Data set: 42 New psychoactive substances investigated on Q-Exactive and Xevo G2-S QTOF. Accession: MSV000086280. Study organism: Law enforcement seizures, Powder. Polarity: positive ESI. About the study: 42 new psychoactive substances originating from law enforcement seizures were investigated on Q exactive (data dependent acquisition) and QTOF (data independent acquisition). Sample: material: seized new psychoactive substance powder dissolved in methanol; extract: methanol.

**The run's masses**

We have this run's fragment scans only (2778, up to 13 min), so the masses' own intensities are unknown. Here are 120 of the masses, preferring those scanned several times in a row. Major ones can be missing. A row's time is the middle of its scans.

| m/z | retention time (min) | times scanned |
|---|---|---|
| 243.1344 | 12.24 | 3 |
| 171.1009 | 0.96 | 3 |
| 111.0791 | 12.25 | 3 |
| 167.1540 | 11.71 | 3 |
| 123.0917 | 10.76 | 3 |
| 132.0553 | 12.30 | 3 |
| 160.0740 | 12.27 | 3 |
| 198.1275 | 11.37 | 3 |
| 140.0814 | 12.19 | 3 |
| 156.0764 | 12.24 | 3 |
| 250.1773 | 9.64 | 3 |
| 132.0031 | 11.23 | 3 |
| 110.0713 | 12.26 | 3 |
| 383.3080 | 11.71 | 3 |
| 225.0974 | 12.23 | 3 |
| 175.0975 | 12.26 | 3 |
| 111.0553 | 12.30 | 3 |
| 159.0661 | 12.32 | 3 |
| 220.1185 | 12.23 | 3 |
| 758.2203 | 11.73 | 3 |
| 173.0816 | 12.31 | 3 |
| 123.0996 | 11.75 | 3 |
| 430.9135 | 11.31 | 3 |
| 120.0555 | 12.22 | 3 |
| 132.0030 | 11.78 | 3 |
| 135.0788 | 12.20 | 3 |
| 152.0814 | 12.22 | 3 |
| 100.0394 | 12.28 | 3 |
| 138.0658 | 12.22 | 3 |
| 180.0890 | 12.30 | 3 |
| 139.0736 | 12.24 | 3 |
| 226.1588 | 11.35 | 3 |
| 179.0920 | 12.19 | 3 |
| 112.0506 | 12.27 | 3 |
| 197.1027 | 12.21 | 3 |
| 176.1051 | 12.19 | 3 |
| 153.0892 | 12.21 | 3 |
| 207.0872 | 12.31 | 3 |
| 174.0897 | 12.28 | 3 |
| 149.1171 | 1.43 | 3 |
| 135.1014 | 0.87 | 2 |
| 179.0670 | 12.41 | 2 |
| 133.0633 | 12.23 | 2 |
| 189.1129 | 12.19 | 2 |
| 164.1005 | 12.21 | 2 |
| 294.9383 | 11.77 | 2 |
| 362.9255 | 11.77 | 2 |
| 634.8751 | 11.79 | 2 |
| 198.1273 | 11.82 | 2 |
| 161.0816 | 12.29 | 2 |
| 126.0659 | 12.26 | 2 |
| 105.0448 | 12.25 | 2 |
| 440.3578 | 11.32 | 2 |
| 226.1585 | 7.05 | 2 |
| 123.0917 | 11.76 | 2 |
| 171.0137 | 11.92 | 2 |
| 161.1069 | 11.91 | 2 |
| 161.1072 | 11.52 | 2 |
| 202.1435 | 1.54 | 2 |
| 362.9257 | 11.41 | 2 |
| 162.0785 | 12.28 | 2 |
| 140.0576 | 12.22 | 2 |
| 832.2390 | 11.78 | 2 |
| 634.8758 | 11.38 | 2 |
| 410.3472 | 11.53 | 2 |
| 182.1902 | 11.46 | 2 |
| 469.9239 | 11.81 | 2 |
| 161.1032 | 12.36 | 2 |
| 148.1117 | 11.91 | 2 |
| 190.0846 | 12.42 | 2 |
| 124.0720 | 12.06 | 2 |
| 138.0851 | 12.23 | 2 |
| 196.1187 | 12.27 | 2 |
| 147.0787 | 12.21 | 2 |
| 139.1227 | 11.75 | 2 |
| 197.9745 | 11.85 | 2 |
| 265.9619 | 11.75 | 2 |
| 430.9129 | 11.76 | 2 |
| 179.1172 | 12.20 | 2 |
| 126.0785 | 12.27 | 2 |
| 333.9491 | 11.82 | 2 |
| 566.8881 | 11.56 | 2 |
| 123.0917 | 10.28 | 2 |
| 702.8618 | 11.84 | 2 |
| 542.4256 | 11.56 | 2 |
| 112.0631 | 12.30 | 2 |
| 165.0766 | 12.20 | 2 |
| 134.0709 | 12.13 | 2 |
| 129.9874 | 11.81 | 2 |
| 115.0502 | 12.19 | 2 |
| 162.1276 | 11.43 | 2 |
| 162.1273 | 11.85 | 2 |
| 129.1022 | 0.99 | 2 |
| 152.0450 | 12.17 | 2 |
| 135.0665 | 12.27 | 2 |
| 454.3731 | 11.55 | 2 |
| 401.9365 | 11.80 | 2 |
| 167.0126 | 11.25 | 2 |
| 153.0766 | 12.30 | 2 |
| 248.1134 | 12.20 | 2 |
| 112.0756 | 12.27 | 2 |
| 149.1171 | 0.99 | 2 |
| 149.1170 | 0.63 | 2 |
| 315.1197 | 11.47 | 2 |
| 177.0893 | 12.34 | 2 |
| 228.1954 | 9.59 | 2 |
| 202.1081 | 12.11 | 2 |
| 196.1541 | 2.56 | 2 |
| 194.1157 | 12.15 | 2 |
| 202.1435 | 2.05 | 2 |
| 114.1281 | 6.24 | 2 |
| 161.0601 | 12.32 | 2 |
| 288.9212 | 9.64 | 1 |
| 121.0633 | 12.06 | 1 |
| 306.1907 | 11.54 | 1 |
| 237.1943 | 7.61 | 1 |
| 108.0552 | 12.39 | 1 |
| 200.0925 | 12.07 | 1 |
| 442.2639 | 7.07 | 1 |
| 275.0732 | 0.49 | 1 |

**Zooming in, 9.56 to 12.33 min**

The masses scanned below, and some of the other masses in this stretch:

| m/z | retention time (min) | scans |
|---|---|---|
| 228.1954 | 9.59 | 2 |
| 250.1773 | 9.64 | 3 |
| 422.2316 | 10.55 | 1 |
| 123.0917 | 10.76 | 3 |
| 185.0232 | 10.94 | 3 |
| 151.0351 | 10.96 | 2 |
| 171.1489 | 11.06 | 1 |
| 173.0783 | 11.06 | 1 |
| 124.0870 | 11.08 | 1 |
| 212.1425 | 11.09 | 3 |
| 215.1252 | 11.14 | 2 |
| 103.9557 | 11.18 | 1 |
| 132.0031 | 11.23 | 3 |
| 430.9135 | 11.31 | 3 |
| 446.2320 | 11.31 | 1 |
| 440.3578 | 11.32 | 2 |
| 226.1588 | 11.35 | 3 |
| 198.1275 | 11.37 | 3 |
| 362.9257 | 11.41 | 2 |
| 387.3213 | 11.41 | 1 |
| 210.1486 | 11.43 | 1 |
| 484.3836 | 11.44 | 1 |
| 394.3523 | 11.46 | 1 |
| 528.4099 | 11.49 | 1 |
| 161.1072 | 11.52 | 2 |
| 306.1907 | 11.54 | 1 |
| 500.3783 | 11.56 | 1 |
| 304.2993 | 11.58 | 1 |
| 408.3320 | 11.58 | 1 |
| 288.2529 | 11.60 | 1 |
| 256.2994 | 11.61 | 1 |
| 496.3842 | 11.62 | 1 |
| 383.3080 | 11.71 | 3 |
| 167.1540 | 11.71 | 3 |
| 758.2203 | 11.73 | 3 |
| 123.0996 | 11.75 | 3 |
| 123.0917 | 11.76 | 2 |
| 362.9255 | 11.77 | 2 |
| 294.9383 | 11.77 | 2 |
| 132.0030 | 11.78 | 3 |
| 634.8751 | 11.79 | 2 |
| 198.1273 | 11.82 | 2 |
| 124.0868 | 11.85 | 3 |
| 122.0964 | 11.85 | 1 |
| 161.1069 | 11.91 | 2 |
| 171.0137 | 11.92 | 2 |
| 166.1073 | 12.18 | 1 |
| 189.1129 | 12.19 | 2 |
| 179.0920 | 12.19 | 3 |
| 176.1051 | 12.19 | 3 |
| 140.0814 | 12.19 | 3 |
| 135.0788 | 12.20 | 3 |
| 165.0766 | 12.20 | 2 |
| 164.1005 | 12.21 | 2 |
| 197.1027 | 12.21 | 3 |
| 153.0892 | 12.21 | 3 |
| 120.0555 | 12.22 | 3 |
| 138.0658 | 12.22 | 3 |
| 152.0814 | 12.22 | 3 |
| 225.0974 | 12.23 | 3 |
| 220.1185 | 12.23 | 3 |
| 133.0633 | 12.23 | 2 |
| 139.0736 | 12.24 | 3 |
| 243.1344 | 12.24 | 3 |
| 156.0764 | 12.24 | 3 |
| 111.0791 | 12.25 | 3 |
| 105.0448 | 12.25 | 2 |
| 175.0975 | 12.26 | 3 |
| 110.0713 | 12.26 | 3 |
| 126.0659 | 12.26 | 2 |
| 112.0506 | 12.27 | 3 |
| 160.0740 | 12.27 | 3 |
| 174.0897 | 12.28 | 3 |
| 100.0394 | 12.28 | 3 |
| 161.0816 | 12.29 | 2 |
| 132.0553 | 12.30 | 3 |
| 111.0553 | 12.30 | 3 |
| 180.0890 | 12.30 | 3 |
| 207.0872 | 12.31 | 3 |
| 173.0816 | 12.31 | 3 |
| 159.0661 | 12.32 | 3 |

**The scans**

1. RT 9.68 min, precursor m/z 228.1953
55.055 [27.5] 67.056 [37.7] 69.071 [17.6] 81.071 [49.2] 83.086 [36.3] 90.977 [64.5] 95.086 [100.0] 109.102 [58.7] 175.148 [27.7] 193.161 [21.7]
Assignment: Ion formula C13H26NO2+; adduct and structure open.
Fragment ions: 55.055 C4H7+ (C9H19NO2 lost) | 67.056 C5H7+ (C8H19NO2 lost) | 69.071 C5H9+ (C8H17NO2 lost) | 81.071 C6H9+ (C7H17NO2 lost) | 83.086 C6H11+ (C7H15NO2 lost) | 95.086 C7H11+ (C6H15NO2 lost) | 109.102 C8H13+ (C5H13NO2 lost) | 175.148 C13H19+ (2 H2O + NH3 lost) | 193.161 C13H21O+ (H2O + NH3 lost)

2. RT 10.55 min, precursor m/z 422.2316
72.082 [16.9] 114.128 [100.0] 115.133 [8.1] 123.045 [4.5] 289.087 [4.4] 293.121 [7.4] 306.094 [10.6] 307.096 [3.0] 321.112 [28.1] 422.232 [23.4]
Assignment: [M+H]+ of C26H31NO4, probably CC(=O)C(CN(C(C)C)C(C)C)C(c1ccccc1)c1c(O)c2ccccc2oc1=O.
Fragment ions: 72.082 C4H10N+ | 114.128 C7H16N+ (*CN(C(C)C)C(C)C) | 123.045 C7H7O2+ | 293.121 C19H17O3+ (C7H15NO lost) | 321.112 C20H17O4+ (*CC(C(C)=O)C(c1ccccc1)c1c(O)c2ccccc2oc1=O) | 422.232 C26H32NO4+ precursor

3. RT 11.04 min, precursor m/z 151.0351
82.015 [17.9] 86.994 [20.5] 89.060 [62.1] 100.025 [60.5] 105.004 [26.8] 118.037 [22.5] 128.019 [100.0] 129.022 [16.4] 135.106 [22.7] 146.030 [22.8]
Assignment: Probably not a sample metabolite as such: magnesium adduct ion, MgC5H7N2O2+.

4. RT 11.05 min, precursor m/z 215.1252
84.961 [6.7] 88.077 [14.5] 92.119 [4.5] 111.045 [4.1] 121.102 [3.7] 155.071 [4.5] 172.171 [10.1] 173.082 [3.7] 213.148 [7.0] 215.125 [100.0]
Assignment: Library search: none. No formula scored well.

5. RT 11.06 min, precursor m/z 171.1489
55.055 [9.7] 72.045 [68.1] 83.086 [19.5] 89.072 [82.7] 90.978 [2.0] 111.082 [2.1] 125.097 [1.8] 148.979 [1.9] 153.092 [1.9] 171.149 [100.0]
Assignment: Likely formula C9H18N2O ([M+H]+, ion C9H19N2O+).
Structure candidates for C9H18N2O [M+H]+, most likely first: 3-Cyclohexyl-1,1-dimethylurea, CN(C)C(=O)NC1CCCCC1, p=28% | none of these, p=72%
Fragment ions: 55.055 C4H7+ (C5H12N2O lost) | 72.045 C3H6NO+ (C6H13N lost) | 83.086 C6H11+ (C3H8N2O lost) | 89.072 C3H9N2O+ (C6H10 lost) | 171.149 C9H19N2O+ precursor

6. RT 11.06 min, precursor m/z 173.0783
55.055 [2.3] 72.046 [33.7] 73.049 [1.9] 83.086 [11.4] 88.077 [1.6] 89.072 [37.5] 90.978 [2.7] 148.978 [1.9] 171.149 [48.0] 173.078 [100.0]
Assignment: Ion formula C6H14NaO4+; adduct and structure open. Another ion of the same compound would help confirm this.

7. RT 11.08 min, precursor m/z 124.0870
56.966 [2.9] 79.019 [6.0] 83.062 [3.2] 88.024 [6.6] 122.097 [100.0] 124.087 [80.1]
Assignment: Ion formula probably C6H10N3+.

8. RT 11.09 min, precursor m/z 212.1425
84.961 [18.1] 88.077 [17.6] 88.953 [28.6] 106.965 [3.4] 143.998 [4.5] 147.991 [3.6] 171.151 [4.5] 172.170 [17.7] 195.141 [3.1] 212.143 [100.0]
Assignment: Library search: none. No formula scored well. Fragments with one fitting formula: 88.077 C4H10NO+.

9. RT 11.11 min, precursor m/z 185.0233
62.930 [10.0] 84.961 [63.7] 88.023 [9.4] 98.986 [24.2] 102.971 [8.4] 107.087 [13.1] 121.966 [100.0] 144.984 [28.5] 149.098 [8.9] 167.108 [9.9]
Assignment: Likely inorganic or metal-containing ion.

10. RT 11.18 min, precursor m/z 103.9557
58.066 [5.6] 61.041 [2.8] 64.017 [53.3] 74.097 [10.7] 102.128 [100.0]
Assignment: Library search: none. No formula scored well.

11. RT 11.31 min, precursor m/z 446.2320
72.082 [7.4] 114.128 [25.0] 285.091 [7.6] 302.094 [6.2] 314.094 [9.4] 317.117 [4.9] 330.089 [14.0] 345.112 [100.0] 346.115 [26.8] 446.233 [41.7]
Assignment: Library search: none. No formula scored well. Fragments with one fitting formula: 114.128 C7H16N+, 72.082 C4H10N+.

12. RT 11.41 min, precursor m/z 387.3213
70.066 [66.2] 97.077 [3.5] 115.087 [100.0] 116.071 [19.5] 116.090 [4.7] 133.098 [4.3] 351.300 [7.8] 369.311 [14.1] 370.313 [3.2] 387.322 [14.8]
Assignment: Formula C21H42N2O4, ion [M+H]+. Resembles 3-hydroxyhexadecanoyl ornithine (O=C(CC(O)CCCCCCCCCCCCC)NC(CCCN)C(=O)O) but not peak for peak; possibly an isomer. Chain, branch and double-bond positions are not determined.
Fragment ions: 70.066 C4H8N+ | 115.087 C5H11N2O+ | 116.071 C5H10NO2+ | 133.098 C5H13N2O2+ | 351.300 C21H39N2O2+ (2 H2O lost) | 369.311 C21H41N2O3+ (H2O lost) | 387.322 C21H43N2O4+ precursor

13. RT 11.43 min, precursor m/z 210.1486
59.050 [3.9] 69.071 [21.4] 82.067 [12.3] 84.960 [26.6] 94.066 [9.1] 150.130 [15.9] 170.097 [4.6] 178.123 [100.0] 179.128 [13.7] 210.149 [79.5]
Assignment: Likely formula C12H19NO2 ([M+H]+, ion C12H20NO2+).
Fragment ions: 69.071 C5H9+ (C7H11NO2 lost) | 82.067 C5H8N+ (C7H12O2 lost) | 94.066 C6H8N+ (C6H12O2 lost) | 150.130 C10H16N+ (C2H4O2 lost) | 178.123 C11H16NO+ (CH4O lost) | 210.149 C12H20NO2+ precursor

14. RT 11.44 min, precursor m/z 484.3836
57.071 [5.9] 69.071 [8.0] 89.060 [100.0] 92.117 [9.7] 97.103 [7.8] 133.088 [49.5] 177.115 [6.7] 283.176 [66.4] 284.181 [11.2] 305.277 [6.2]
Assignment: Likely formula C24H50O8 ([M+NH4]+, ion C24H54NO8+).
Structure candidates for C24H50O8 [M+NH4]+, most likely first: OCCCCCCCCCCCCOCCOCCOCCOCCOCCOCCO, p=26% | CCCCCCCCCCC(O)COCCOCCOCCOCCOCCOCCO, p=6% | none of these, p=68%
Fragment ions: 57.071 C4H9+ | 69.071 C5H9+ | 89.060 C4H9O2+ | 97.103 C7H13+ | 133.088 C6H13O3+ | 283.176 C12H27O7+

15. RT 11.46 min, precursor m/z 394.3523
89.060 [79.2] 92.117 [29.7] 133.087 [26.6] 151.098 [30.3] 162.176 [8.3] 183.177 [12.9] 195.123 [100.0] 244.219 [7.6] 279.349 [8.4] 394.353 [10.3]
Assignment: Likely formula C21H44O5 ([M+NH4]+, ion C21H48NO5+).
Structure candidates for C21H44O5 [M+NH4]+, most likely first: 2-[2-[2-(2-tridecoxyethoxy)ethoxy]ethoxy]ethanol, CCCCCCCCCCCCCOCCOCCOCCOCCO, p=16% | CCCCCCCCCCCC(C)OCCOCCOCCOCCO (in silico), p=3% | none of these, p=81%
Fragment ions: 151.098 C6H15O4+ | 195.123 C8H19O5+ (C13H29N lost) | 394.353 C21H48NO5+ precursor

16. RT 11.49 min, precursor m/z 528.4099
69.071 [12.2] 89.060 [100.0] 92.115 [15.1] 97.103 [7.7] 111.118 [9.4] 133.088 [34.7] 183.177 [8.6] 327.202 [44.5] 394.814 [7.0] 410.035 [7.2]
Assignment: Likely formula C26H54O9 ([M+NH4]+, ion C26H58NO9+).
Structure candidates for C26H54O9 [M+NH4]+, most likely first: CCCCCCCCCCC(O)COCCOCCOCCOCCOCCOCCOCCO, p=15% | OCCCCCCCCCCCCOCCOCCOCCOCCOCCOCCOCCO (in silico), p=5% | CCCCCCCCCCCC(O)OCCOCCOCCOCCOCCOCCOCCO (in silico), p=3% | none of these, p=77%
Fragment ions: 69.071 C5H9+ | 89.060 C4H9O2+ | 97.103 C7H13+ | 111.118 C8H15+ | 133.088 C6H13O3+ | 327.202 C14H31O8+

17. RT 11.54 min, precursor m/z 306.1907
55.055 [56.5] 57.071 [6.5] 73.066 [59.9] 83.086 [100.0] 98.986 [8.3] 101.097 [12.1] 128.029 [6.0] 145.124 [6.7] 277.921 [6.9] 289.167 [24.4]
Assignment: Ion formula probably C14H28NO6+.
Fragment ions: 55.055 C4H7+ | 57.071 C4H9+ | 73.066 C4H9O+ | 83.086 C6H11+ | 101.097 C6H13O+ | 145.124 C8H17O2+ (C6H11NO4 lost) | 289.167 C14H25O6+ (NH3 lost)

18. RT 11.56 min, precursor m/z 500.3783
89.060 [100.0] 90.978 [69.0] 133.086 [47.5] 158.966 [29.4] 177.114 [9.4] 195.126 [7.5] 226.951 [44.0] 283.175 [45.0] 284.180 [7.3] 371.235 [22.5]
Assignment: Likely formula C24H50O9 ([M+NH4]+, ion C24H54NO9+). Likely class: Organooxygen compounds.
Fragment ions: 89.060 C4H9O2+ | 133.086 C6H13O3+ | 177.114 C8H17O4+ | 283.175 C12H27O7+

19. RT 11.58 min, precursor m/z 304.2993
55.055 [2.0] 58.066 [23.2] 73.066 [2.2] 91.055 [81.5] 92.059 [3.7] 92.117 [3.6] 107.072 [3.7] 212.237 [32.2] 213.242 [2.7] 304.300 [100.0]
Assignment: Benzododecinium, CCCCCCCCCCCC[N+](C)(C)Cc1ccccc1 or a close isomer (C21H38N, [M]+). Likely class: Benzene and substituted derivatives.
Fragment ions: 58.066 C3H8N+ | 91.055 C7H7+ | 212.237 C14H30N+ (C7H8 lost) | 304.300 C21H38N+ precursor

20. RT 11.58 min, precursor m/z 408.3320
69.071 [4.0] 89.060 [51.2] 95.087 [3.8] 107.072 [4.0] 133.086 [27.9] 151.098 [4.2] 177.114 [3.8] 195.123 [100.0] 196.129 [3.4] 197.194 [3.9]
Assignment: Likely formula C21H42O6 ([M+NH4]+, ion C21H46NO6+).
Fragment ions: 107.072 C4H11O3+ | 151.098 C6H15O4+ | 195.123 C8H19O5+

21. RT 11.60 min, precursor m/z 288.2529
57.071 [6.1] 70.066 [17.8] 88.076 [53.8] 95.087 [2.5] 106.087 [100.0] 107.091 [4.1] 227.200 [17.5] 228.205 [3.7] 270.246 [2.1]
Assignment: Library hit: Lauryl diethanolamide; C16H33NO3; [M+H]+; CCCCCCCCCCCC(=O)N(CCO)CCO. Branching and double-bond position are not determined by this spectrum.
Fragment ions: 57.071 C4H9+ | 70.066 C4H8N+ | 88.076 C4H10NO+ | 95.087 C7H11+ | 106.087 C4H12NO2+ (C12H22O lost) | 227.200 C14H27O2+ (C2H7NO lost) | 270.246 C16H32NO2+ (H2O lost)

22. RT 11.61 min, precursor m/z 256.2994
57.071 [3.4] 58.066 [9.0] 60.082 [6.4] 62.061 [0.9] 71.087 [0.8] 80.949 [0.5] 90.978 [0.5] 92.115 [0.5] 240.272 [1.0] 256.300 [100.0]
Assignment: Trimethyltetradecylammonium, CCCCCCCCCCCCCC[N+](C)(C)C or a close isomer (C17H38N, [M]+). Likely class: Organonitrogen compounds.
Fragment ions: 57.071 C4H9+ (C13H29N lost) | 58.066 C3H8N+ (C14H30 lost) | 60.082 C3H10N+ (C14H28 lost) | 71.087 C5H11+ (C12H27N lost) | 240.272 C16H34N+ (CH4 lost) | 256.300 C17H38N+ precursor

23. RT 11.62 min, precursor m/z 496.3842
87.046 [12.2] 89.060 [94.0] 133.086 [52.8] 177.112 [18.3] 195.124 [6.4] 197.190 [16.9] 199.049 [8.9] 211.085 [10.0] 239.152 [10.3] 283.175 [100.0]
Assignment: Likely formula C25H50O8 ([M+NH4]+, ion C25H54NO8+).
Fragment ions: 87.046 C4H7O2+ | 89.060 C4H9O2+ | 133.086 C6H13O3+ | 177.112 C8H17O4+ | 195.124 C8H19O5+ | 197.190 C13H25O+ | 283.175 C12H27O7+

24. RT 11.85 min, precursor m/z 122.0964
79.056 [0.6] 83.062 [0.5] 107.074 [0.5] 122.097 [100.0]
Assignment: Likely formula C8H11N ([M+H]+, ion C8H12N+).
Structure candidates for C8H11N [M+H]+, most likely first: 3,5-Xylidine, Cc1cc(C)cc(N)c1, p=25% | 2,4,6-Trimethylpyridine, Cc1cc(C)nc(C)c1, p=13% | 2,5-Xylidine, Cc1ccc(C)c(N)c1, p=10% | none of these, p=52%
Fragment ions: 79.056 C6H7+ (C2H5N lost) | 122.097 C8H12N+ precursor

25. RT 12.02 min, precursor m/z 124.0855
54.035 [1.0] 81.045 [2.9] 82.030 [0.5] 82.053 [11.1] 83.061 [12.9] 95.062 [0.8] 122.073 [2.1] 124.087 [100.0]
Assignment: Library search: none. No formula scored well.

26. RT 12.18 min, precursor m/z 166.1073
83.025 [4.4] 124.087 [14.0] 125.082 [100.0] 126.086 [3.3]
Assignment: Ion formula C7H12N5+; adduct and structure open.
Fragment ions: 124.087 C6H10N3+ (CH2N2 lost) | 125.082 C5H9N4+ (C2H3N lost)

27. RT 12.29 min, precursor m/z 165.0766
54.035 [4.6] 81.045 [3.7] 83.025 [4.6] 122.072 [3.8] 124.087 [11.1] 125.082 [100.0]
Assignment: Ion formula probably C7H9N4O+. May be an in-source fragment.
Fragment ions: 54.035 C3H4N+ (C4H5N3O lost) | 83.025 C3H3N2O+ (C4H6N2 lost)

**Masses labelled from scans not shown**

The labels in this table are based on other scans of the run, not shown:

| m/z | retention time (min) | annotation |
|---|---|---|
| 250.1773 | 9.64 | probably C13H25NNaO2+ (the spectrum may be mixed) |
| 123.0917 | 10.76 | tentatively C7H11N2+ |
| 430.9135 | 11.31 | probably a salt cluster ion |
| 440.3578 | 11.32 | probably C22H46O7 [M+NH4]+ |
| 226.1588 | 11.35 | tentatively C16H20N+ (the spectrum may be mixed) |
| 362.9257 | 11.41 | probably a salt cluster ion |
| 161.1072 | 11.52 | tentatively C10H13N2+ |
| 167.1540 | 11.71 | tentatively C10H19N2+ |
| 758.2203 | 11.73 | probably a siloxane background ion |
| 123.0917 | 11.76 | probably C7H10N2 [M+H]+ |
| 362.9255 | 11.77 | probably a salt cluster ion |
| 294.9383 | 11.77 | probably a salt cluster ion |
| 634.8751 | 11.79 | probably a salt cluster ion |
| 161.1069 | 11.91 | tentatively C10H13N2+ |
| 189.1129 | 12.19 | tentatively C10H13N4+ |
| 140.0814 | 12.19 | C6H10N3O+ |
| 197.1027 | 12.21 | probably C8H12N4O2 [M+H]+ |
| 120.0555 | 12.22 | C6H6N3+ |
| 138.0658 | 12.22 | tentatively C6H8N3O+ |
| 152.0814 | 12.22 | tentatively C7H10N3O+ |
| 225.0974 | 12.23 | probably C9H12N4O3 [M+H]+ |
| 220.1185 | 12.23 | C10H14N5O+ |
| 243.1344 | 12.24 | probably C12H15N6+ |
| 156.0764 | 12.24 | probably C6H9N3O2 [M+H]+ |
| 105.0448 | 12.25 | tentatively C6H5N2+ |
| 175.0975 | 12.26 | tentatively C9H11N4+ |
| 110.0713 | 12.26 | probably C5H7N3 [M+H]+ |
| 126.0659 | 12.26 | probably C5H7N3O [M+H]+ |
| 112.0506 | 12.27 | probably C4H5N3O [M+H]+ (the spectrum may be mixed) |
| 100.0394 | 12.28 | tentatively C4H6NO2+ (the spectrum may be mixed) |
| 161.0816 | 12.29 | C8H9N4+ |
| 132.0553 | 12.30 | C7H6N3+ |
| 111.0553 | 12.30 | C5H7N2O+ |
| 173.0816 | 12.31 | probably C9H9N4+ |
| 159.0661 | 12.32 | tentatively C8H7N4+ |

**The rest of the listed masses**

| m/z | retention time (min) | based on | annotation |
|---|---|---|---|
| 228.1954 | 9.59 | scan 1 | C13H26NO2+ |
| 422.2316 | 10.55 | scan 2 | likely CC(=O)C(CN(C(C)C)C(C)C)C(c1ccccc1)c1c(O)c2ccccc2oc1=O, C26H31NO4 [M+H]+ |
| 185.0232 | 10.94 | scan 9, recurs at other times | probably an inorganic or metal-containing ion (perhaps background, or a peak's tail) |
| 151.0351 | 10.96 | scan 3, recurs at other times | probably a magnesium adduct ion (perhaps background, or a peak's tail) |
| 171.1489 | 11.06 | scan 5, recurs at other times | probably C9H18N2O [M+H]+ (perhaps background, or a peak's tail) |
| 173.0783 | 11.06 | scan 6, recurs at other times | probably C6H14NaO4+ (perhaps background, or a peak's tail) |
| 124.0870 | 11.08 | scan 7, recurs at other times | tentatively C6H10N3+ (perhaps background, or a peak's tail) |
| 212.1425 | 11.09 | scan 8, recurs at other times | unassigned (perhaps background, or a peak's tail) |
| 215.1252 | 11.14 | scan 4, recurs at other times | unassigned (perhaps background, or a peak's tail) |
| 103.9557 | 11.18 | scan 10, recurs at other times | unassigned (perhaps background, or a peak's tail) |
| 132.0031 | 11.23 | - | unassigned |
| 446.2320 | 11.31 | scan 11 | unassigned |
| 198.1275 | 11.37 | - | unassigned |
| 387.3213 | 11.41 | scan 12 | tentatively 3-hydroxyhexadecanoyl ornithine or an isomer, C21H42N2O4 [M+H]+ |
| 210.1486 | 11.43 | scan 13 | probably C12H19NO2 [M+H]+ |
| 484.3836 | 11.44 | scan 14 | probably C24H50O8 [M+NH4]+ |
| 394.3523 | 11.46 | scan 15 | probably C21H44O5 [M+NH4]+ |
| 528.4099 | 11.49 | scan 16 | probably C26H54O9 [M+NH4]+ |
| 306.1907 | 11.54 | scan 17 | tentatively C14H28NO6+ |
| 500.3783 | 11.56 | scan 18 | probably C24H50O9 [M+NH4]+ |
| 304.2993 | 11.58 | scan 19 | Benzododecinium or an isomer, C21H38N [M]+, usually a lab contaminant |
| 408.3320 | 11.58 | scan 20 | probably C21H42O6 [M+NH4]+ |
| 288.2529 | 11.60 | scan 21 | putatively Lauryl diethanolamide or an isomer, C16H33NO3 [M+H]+, usually a lab contaminant |
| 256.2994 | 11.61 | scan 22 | Trimethyltetradecylammonium or an isomer, C17H38N [M]+, usually a lab contaminant |
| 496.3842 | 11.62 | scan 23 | probably C25H50O8 [M+NH4]+ |
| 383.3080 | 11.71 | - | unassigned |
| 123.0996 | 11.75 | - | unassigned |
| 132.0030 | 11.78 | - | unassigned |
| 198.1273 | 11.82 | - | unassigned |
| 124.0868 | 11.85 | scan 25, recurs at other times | unassigned (perhaps background, or a peak's tail) |
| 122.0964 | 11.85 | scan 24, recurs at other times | probably C8H11N [M+H]+ (perhaps background, or a peak's tail) |
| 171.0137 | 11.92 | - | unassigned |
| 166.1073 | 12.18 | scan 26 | C7H12N5+ |
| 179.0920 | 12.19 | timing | probably [M+H-H2O]+ of the molecule that gives 197.1027 (C8H12N4O2) |
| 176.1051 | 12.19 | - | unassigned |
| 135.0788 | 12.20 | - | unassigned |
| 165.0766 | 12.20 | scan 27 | tentatively C7H9N4O+ |
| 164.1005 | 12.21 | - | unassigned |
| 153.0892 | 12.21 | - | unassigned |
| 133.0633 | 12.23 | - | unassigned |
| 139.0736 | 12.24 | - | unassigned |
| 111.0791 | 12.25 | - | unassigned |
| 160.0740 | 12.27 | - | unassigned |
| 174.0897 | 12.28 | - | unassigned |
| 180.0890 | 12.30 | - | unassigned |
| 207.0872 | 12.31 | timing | probably [M+H-H2O]+ of the molecule that gives 225.0974 (C9H12N4O3) |

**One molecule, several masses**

- At 12.21 min, 2 masses probably come from one molecule, C8H12N4O2: 197.1027 [M+H]+ and 179.0920 [M+H-H2O]+.
- At 12.23 min, 2 masses probably come from one molecule, C9H12N4O3: 225.0974 [M+H]+ and 207.0872 [M+H-H2O]+.